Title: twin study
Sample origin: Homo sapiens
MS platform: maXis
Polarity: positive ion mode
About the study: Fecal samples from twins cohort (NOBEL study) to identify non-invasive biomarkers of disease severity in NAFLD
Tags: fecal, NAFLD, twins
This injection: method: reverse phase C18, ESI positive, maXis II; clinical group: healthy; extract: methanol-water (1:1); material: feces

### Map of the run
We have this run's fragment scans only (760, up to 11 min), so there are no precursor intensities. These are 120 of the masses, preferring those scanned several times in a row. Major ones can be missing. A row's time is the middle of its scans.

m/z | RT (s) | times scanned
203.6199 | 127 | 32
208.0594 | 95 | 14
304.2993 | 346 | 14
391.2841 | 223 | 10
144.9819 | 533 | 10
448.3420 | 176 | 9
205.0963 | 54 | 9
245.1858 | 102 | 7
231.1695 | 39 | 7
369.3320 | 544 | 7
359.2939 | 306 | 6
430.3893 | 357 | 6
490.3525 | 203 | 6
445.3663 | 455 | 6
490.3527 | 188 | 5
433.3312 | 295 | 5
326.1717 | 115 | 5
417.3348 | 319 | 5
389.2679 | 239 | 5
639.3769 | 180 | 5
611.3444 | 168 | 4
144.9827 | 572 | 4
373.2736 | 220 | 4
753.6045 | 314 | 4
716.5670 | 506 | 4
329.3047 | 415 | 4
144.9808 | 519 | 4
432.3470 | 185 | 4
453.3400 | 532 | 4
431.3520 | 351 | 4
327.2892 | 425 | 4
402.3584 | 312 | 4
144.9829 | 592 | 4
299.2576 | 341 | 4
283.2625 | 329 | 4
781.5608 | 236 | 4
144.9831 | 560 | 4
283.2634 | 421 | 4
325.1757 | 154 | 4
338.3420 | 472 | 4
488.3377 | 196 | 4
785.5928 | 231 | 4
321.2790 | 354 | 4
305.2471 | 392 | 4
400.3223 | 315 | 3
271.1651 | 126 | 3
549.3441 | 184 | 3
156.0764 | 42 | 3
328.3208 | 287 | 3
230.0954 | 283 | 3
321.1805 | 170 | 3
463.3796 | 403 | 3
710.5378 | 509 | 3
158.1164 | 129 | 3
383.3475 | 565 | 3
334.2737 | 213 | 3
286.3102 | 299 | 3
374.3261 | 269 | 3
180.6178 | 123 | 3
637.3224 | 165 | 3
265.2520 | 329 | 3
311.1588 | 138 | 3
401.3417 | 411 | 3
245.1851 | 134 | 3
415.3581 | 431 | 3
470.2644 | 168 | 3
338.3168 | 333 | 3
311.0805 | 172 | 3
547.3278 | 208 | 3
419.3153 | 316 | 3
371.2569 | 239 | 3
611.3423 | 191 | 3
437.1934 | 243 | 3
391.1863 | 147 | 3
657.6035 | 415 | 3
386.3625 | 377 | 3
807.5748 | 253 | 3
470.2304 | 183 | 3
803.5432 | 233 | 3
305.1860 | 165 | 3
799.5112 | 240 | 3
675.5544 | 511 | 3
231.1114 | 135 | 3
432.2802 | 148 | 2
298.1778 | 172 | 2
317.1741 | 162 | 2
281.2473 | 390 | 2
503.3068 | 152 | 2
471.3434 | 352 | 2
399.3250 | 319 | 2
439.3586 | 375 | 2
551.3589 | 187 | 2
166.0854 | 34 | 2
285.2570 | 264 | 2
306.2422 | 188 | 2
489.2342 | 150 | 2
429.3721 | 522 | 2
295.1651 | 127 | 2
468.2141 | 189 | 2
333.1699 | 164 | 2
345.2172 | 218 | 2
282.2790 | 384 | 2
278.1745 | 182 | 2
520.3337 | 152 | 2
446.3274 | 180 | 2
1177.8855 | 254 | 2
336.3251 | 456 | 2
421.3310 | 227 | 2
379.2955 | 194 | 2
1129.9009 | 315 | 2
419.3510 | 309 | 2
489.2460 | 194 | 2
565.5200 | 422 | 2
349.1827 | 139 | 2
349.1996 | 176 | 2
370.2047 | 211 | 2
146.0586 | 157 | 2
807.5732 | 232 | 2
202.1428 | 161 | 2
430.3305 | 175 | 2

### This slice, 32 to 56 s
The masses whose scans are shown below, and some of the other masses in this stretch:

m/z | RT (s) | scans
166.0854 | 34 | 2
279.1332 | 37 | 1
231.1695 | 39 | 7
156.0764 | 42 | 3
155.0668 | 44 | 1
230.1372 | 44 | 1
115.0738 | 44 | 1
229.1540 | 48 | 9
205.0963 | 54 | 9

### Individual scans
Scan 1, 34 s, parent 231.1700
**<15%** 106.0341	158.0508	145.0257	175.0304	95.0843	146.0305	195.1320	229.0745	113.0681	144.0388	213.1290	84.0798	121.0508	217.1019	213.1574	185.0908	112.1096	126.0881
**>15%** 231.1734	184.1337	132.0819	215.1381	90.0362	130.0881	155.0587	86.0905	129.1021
Neutral losses: H2O to 213.1574. By mass alone: 129.1021 C6H13N2O+, 95.0843 C7H11+, 84.0798 C5H10N+. Commonly read as 84.0798 (lysine or pipecolate immonium), though other structures fit. No confident formula. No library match.

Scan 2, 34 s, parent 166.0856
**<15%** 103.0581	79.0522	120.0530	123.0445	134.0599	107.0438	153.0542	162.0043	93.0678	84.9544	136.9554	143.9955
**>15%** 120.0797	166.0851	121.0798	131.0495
C9H12NO2+; most likely C9H11NO2 as [M+H]+. No structure assigned. Estimated probability 0.87.
Annotated peaks: 120.0797 C8H10N+ (loss of CH2O2); 134.0599 C8H8NO+ (loss of CH4O); 166.0851 precursor
Possible structures (probability): Cinnamic acid, O=C(O)C=Cc1ccccc1 as [M+NH4]+, p=0.13; Phenylalanine, NC(Cc1ccccc1)C(=O)O as [M+H]+, p=0.10; none of these, p=0.77

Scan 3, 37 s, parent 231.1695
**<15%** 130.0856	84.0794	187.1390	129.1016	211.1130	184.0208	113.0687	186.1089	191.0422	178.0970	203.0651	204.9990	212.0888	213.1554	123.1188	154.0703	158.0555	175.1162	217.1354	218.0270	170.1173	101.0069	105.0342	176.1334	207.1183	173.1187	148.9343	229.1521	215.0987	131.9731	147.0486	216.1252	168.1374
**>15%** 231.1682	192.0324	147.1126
The ion is C11H23N2O3+. A better scan would help confirm this.

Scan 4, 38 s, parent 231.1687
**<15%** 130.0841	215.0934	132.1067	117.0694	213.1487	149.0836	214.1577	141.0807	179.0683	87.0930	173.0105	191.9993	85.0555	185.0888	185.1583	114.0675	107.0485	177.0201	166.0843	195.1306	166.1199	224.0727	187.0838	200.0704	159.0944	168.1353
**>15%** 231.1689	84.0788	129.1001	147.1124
The ion is C11H23N2O3+. A better scan would help confirm this.

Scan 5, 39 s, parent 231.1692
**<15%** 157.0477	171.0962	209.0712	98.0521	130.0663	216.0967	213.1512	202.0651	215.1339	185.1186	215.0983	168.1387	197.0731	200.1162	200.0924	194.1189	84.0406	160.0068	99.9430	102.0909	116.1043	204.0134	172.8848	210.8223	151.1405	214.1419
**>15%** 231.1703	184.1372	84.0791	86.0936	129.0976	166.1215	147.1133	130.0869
C11H23N2O3+; most likely C11H22N2O3 as [M+H]+. No structure assigned.

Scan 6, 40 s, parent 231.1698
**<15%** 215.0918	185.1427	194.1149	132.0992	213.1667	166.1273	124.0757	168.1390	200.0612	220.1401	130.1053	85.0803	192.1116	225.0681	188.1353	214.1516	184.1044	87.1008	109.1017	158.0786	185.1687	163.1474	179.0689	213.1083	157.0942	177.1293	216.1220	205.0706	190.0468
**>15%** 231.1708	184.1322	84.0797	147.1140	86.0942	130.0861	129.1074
By mass alone: 163.1474 C12H19+, 130.0861 C6H12NO2+, 84.0797 C5H10N+. Commonly read as 84.0797 (lysine or pipecolate immonium), though other structures fit. No confident formula. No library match.

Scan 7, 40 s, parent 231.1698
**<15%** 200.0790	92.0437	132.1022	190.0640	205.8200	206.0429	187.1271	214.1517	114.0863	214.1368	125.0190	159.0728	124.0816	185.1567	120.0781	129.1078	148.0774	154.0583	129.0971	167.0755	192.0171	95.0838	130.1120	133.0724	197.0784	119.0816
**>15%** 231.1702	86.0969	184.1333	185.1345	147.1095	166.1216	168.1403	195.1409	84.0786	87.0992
Tentative composition C11H23N2O3+.

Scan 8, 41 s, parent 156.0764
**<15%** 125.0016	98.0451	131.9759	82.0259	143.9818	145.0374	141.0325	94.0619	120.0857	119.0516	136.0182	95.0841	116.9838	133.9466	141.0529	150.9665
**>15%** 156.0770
Tentative composition C6H10N3O2+. A better scan would help confirm this.

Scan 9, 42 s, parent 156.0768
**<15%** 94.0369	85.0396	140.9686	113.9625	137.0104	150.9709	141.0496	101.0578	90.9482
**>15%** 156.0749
Tentative composition C6H10N3O2+. A better scan would help confirm this.

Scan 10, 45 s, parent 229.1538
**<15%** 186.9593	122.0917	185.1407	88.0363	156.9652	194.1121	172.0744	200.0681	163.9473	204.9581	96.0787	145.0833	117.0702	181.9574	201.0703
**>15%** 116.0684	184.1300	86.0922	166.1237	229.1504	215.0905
The ion is C11H21N2O3+. A better scan would help confirm this. Much of the strong signal is not assigned to this ion.

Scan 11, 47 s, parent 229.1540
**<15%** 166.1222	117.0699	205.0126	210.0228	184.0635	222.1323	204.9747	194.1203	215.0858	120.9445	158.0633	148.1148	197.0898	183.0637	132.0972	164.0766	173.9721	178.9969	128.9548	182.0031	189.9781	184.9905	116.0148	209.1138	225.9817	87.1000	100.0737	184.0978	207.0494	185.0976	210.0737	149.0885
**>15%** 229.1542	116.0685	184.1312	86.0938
C11H21N2O3+; most likely C11H20N2O3 as [M+H]+. No structure assigned.

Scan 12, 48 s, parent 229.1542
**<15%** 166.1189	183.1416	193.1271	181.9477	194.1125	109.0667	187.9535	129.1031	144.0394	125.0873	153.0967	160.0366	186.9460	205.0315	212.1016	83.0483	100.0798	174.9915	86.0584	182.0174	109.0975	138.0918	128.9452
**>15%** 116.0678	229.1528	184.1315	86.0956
C11H21N2O3+; most likely C11H20N2O3 as [M+H]+. No structure assigned.

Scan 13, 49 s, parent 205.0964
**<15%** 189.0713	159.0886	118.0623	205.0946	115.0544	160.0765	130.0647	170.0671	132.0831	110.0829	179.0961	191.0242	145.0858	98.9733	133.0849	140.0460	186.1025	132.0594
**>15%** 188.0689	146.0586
Likely Tryptophan, NC(Cc1c[nH]c2ccccc12)C(=O)O (C11H12N2O2, [M+H]+). Estimated probability 0.81. Likely class: Indoles and derivatives. A better scan would help confirm this.
Annotated peaks: 115.0544 C9H7+ (loss of C2H6N2O2); 146.0586 C9H8NO+ (loss of C2H5NO); 188.0689 C11H10NO2+ (loss of NH3); 205.0946 precursor
Possible structures for C11H12N2O2 [M+H]+ (probability): Tryptophan, NC(Cc1c[nH]c2ccccc12)C(=O)O, p=0.81; none of these, p=0.19

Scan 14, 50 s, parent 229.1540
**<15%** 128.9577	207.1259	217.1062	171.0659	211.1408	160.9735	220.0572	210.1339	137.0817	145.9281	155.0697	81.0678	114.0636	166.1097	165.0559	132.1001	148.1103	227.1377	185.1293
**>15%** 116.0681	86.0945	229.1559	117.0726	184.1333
The ion is C11H21N2O3+. A better scan would help confirm this. Much of the strong signal is not assigned to this ion.

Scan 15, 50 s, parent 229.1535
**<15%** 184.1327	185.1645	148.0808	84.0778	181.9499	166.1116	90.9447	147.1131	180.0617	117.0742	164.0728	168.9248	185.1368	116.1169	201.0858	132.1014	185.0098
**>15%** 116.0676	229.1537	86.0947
C11H21N2O3+; most likely C11H20N2O3 as [M+H]+. No structure assigned. Much of the strong signal is not assigned to this ion.

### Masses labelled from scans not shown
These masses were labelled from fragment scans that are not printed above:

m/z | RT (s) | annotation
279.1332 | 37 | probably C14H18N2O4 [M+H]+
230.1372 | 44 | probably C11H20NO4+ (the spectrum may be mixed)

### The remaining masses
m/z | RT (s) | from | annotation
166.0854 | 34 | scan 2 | probably C9H11NO2 [M+H]+
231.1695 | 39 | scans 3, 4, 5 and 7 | probably C11H22N2O3 [M+H]+
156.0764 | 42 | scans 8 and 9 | tentatively C6H10N3O2+
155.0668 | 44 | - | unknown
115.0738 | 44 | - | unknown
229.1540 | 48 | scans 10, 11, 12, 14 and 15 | probably C11H20N2O3 [M+H]+
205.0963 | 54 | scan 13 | likely Tryptophan, C11H12N2O2 [M+H]+